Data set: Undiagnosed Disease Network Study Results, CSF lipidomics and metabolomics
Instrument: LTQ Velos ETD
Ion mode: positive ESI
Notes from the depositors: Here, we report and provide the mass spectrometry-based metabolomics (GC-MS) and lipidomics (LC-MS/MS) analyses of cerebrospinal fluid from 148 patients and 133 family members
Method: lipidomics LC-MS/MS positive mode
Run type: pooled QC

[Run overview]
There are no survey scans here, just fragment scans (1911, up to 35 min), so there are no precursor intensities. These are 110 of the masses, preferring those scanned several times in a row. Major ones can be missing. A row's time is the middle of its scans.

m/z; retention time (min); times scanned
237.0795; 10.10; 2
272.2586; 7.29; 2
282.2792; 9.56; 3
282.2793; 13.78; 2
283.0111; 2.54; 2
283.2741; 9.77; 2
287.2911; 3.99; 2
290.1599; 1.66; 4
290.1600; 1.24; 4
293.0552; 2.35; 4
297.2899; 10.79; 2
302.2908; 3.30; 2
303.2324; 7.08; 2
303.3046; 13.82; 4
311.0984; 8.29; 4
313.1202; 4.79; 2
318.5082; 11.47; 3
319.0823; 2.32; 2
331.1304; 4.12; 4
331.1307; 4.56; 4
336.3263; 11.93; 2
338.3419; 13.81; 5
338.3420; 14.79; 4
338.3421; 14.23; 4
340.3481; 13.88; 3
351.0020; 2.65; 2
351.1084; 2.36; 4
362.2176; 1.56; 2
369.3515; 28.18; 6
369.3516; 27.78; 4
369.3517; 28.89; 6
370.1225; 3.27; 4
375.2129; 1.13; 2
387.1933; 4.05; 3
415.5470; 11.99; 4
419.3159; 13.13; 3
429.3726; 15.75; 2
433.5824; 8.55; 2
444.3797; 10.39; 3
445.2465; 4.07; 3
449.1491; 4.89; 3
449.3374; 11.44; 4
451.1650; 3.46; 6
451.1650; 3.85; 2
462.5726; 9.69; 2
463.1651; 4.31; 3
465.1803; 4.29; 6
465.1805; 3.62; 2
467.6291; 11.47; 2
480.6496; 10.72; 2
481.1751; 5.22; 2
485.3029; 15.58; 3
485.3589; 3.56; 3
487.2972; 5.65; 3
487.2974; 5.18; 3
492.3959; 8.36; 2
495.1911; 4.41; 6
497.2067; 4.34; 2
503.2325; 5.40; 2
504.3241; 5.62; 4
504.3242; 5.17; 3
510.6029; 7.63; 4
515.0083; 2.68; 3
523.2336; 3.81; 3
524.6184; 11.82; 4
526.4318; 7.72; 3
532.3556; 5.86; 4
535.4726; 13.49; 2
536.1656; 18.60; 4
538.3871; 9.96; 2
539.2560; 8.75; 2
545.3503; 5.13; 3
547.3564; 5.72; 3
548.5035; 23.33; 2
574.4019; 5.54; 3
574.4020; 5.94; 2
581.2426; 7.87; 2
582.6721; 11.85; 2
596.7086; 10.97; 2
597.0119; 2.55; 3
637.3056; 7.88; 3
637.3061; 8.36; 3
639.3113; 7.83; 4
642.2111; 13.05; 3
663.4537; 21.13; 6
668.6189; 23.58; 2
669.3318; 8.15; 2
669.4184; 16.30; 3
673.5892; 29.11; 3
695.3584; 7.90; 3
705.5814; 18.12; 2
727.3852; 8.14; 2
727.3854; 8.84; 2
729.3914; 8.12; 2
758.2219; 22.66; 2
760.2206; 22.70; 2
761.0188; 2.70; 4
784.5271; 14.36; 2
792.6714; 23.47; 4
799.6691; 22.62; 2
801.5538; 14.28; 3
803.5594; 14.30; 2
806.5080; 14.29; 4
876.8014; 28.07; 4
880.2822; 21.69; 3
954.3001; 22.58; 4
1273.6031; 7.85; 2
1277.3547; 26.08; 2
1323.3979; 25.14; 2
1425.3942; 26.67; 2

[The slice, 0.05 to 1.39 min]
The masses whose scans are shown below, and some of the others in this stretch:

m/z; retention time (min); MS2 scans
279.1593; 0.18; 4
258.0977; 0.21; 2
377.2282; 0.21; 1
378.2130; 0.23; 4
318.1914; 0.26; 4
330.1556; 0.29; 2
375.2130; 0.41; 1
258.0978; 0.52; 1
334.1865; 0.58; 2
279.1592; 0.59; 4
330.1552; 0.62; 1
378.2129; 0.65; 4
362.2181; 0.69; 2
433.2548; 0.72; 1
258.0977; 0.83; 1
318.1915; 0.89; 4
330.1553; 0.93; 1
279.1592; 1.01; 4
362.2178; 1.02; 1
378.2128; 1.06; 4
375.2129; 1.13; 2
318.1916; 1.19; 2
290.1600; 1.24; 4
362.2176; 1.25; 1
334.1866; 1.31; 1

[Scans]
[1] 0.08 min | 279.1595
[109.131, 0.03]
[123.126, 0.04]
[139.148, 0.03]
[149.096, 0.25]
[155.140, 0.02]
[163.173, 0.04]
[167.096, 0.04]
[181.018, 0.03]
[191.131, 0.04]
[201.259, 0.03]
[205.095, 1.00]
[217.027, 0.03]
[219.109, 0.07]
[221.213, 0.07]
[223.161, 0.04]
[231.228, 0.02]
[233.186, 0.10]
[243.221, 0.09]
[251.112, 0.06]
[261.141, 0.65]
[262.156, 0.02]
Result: Best ion formula, uncertain: C16H23O4+. This scan alone may not settle the call. Much of the strong signal is not assigned to this ion.

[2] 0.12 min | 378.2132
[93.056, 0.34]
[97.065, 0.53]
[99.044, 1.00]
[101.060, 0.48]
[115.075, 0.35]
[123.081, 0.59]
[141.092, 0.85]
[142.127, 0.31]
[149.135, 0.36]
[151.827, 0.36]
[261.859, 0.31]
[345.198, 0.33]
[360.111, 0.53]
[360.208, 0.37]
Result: Best ion formula, uncertain: C17H32NO8+. This scan alone may not settle the call.
Fragment ions:
  m/z 141.092 C8H13O2+
  m/z 123.081 C8H11O+
  m/z 115.075 C6H11O2+
  m/z 101.060 C5H9O2+
  m/z 99.044 C5H7O2+
  m/z 97.065 C6H9O+

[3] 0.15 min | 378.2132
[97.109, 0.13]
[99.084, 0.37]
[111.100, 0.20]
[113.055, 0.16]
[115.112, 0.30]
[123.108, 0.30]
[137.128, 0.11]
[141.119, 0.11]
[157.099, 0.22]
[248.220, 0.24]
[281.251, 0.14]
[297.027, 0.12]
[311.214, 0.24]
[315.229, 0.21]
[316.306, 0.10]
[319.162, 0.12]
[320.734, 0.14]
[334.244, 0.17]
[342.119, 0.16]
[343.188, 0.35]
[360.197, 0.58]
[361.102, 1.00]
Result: Best ion formula, uncertain: C18H28N5O4+. This scan alone may not settle the call.

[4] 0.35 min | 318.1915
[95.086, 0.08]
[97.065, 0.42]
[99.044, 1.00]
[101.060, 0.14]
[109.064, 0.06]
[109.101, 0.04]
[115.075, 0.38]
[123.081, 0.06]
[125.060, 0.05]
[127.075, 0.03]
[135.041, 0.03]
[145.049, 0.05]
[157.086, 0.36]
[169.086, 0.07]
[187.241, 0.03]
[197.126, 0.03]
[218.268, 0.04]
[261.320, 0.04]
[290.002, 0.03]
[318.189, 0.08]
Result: Ion C15H28NO6+, likely [M+NH4]+ of C15H24O6; structure open.
Candidates for C15H24O6 [M+NH4]+, with the chance of each:
  CC=COC1C(C2COC(C)(C)O2)OC2OC(C)(C)OC21 0.11
  not listed 0.89
Fragment ions:
  m/z 318.189 precursor
  m/z 169.086 C9H13O3+
  m/z 157.086 C8H13O3+
  m/z 145.049 C6H9O4+
  m/z 125.060 C7H9O2+
  m/z 123.081 C8H11O+
  m/z 115.075 C6H11O2+
  m/z 109.101 C8H13+
  m/z 109.064 C7H9O+
  m/z 101.060 C5H9O2+
  m/z 99.044 C5H7O2+
  m/z 97.065 C6H9O+
  m/z 95.086 C7H11+

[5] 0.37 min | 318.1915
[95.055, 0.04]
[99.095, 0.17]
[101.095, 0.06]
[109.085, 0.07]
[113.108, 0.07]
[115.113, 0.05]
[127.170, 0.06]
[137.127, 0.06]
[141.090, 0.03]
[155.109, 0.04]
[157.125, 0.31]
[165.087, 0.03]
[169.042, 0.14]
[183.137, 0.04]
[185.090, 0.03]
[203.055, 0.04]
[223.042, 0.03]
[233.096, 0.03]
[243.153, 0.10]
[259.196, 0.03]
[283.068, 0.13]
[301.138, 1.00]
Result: Composition C15H28NO6+; not identified further. This scan alone may not settle the call. Much of the strong signal is not assigned to this ion.

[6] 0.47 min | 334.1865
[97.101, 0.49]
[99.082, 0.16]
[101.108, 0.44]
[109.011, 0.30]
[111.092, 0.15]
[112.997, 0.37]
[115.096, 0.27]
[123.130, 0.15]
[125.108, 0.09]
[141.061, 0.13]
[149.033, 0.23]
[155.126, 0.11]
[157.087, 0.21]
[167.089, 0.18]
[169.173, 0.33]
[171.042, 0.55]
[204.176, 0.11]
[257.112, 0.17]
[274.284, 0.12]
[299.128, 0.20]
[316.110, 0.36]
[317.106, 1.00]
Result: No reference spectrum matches. Formula: undetermined. Small ions: 125.108 C7H13N2+, 111.092 C6H11N2+.

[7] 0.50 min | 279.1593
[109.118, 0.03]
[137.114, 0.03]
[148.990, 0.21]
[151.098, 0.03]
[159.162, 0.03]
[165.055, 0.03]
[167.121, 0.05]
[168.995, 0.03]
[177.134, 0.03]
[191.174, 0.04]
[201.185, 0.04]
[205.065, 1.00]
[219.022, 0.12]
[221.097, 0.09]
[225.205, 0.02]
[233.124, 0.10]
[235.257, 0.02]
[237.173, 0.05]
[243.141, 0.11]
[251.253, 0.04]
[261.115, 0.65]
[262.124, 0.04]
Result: Composition C16H23O4+; not identified further. This scan alone may not settle the call. Much of the strong signal is not assigned to this ion.

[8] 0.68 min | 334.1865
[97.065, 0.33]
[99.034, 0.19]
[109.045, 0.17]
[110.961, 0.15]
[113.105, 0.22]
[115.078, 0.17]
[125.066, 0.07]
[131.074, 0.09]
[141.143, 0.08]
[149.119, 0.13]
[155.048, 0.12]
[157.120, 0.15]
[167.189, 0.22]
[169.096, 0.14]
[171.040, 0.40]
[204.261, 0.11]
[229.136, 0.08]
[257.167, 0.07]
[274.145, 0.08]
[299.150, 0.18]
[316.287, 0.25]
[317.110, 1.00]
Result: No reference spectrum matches. Formula: undetermined. Mass differences fit H2O + NH3 to 299.150. Small ions: 97.065 C6H9O+.

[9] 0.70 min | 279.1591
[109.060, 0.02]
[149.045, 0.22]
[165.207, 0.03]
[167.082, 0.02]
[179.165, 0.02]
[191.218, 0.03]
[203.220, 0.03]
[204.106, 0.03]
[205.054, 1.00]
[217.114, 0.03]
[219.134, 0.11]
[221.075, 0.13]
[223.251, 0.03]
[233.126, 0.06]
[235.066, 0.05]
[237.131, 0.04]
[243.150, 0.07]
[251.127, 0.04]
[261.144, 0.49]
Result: Composition C16H23O4+; not identified further. This scan alone may not settle the call. Much of the strong signal is not assigned to this ion.

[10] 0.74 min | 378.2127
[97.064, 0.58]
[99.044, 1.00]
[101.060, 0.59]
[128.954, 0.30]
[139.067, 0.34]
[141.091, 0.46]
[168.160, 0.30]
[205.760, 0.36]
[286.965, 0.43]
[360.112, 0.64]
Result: Composition C17H32NO8+; not identified further. This scan alone may not settle the call.

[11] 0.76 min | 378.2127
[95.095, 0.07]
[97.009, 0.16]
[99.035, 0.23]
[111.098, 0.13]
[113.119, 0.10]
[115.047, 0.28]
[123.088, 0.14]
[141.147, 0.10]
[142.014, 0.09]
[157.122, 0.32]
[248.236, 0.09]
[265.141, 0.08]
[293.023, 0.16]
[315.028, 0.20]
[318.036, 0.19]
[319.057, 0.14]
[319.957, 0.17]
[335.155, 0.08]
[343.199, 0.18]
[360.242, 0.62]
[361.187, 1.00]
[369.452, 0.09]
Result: Best ion formula, uncertain: C17H32NO8+. This scan alone may not settle the call.

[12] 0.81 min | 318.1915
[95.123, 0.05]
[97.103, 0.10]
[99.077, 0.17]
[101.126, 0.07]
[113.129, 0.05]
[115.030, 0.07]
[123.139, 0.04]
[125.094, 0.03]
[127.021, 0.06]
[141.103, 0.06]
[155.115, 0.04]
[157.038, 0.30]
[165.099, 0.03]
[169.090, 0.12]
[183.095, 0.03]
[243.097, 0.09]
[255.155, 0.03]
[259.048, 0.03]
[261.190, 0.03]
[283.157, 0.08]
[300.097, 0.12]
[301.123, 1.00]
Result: Composition C15H28NO6+; not identified further. This scan alone may not settle the call. Much of the strong signal is not assigned to this ion.

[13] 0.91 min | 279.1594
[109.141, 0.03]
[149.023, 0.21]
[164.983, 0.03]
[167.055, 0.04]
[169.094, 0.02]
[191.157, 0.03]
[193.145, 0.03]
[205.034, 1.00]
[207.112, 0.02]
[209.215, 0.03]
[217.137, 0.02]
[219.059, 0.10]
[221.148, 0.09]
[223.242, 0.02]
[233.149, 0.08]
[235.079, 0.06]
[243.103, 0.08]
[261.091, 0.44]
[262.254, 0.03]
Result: Best ion formula, uncertain: C16H23O4+. Much of the strong signal is not assigned to this ion.

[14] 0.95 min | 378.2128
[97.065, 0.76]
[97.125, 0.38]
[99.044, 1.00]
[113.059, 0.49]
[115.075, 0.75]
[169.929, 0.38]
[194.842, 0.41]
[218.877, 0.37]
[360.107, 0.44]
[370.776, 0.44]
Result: Best ion formula, uncertain: C17H32NO8+.
Fragment ions:
  m/z 115.075 C6H11O2+
  m/z 113.059 C6H9O2+
  m/z 99.044 C5H7O2+
  m/z 97.065 C6H9O+

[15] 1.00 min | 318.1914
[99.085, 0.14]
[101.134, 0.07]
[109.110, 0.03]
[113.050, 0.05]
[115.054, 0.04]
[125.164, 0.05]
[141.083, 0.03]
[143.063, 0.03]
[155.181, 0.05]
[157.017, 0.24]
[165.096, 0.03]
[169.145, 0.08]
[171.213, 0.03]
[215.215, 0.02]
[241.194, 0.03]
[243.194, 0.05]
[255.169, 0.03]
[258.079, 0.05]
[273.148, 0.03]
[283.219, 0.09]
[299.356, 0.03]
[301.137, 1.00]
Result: Composition C15H28NO6+; not identified further. This scan alone may not settle the call. Much of the strong signal is not assigned to this ion.

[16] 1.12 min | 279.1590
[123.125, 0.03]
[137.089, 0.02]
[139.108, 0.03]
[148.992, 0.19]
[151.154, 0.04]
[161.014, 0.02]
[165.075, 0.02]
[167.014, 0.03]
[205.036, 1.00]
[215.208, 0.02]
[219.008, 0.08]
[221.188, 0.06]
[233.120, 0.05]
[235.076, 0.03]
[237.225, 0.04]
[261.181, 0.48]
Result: Composition C16H23O4+; not identified further. This scan alone may not settle the call. Much of the strong signal is not assigned to this ion.

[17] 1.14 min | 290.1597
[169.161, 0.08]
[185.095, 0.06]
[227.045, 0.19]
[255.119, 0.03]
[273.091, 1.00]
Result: Composition C13H24NO6+; not identified further. This scan alone may not settle the call. Much of the strong signal is not assigned to this ion.

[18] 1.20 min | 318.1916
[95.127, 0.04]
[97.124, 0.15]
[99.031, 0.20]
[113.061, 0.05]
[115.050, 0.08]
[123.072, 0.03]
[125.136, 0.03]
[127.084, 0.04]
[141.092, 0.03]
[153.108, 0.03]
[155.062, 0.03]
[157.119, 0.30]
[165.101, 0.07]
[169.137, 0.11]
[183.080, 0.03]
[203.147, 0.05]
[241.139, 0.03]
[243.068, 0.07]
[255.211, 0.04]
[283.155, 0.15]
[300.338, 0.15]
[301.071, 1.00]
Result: Composition C15H28NO6+; not identified further. This scan alone may not settle the call. Much of the strong signal is not assigned to this ion.

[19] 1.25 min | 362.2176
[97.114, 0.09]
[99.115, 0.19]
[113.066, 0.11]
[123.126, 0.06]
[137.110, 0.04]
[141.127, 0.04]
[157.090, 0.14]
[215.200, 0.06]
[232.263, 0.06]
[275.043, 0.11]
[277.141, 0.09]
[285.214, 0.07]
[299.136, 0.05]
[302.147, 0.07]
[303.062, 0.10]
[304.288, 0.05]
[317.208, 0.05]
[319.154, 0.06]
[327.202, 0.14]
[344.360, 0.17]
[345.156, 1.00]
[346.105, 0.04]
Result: Composition C17H32NO7+; not identified further. This scan alone may not settle the call. Much of the strong signal is not assigned to this ion.

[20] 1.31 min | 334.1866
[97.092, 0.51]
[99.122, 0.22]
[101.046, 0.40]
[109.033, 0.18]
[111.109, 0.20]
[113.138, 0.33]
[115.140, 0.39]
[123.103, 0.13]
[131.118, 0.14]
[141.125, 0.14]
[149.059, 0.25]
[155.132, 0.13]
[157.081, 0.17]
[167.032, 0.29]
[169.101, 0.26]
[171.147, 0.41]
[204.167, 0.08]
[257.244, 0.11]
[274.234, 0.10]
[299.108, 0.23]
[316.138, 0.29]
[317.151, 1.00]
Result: Best ion formula, uncertain: C15H28NO7+. This scan alone may not settle the call. Much of the strong signal is not assigned to this ion.

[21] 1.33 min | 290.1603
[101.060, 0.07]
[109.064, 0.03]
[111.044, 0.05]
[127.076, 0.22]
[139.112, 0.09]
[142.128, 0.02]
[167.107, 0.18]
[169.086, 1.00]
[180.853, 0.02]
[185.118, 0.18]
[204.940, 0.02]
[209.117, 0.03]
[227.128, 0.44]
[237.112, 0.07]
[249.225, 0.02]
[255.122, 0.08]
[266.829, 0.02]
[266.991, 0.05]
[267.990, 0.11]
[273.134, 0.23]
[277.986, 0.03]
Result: Ion C13H24NO6+, likely [M+NH4]+ of C13H20O6; structure open.
Candidates for C13H20O6 [M+NH4]+, with the chance of each:
  6,8-dioxotridecanedioic acid, O=C(O)CCCCC(=O)CC(=O)CCCCC(=O)O 0.05
  CCC1CC(=O)OC(C)CC(=O)OC(C)CC(=O)O1 0.03
  CC(C)(CC(=O)CC(=O)CC(C)(C)C(=O)O)C(=O)O (in silico) 0.03
  not listed 0.89
Fragment ions:
  m/z 273.134 C13H21O6+
  m/z 237.112 C13H17O4+
  m/z 227.128 C12H19O4+
  m/z 185.118 C10H17O3+
  m/z 169.086 C9H13O3+
  m/z 167.107 C10H15O2+
  m/z 139.112 C9H15O+
  m/z 127.076 C7H11O2+
  m/z 111.044 C6H7O2+
  m/z 101.060 C5H9O2+

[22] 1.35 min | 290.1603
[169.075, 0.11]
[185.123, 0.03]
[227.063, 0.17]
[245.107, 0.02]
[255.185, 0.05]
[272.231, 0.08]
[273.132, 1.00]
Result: Best ion formula, uncertain: C13H24NO6+. This scan alone may not settle the call.

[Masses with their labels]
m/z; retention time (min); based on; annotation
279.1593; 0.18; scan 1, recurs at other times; tentatively C16H23O4+ (the spectrum may be mixed) (perhaps background, or a peak's tail)
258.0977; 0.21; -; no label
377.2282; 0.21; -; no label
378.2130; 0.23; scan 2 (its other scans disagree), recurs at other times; tentatively C17H32NO8+ (perhaps background, or a peak's tail)
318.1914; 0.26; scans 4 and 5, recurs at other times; probably C15H24O6 [M+NH4]+ (perhaps background, or a peak's tail)
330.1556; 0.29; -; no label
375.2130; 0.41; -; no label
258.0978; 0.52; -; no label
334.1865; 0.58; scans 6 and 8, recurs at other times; no label (perhaps background, or a peak's tail)
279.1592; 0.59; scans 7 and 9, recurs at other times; probably C16H23O4+ (the spectrum may be mixed) (perhaps background, or a peak's tail)
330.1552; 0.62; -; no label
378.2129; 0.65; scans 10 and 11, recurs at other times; probably C17H32NO8+ (perhaps background, or a peak's tail)
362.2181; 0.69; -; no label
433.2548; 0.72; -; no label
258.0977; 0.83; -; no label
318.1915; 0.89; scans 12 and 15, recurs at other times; probably C15H28NO6+ (the spectrum may be mixed) (perhaps background, or a peak's tail)
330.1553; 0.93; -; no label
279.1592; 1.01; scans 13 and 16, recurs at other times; tentatively C16H23O4+ (the spectrum may be mixed) (perhaps background, or a peak's tail)
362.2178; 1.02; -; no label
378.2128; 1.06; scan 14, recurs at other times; tentatively C17H32NO8+ (perhaps background, or a peak's tail)
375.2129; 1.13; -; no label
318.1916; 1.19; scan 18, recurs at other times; probably C15H28NO6+ (the spectrum may be mixed) (perhaps background, or a peak's tail)
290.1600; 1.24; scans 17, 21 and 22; probably C13H20O6 [M+NH4]+
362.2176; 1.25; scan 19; probably C17H32NO7+ (the spectrum may be mixed)
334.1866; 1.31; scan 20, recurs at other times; tentatively C15H28NO7+ (the spectrum may be mixed) (perhaps background, or a peak's tail)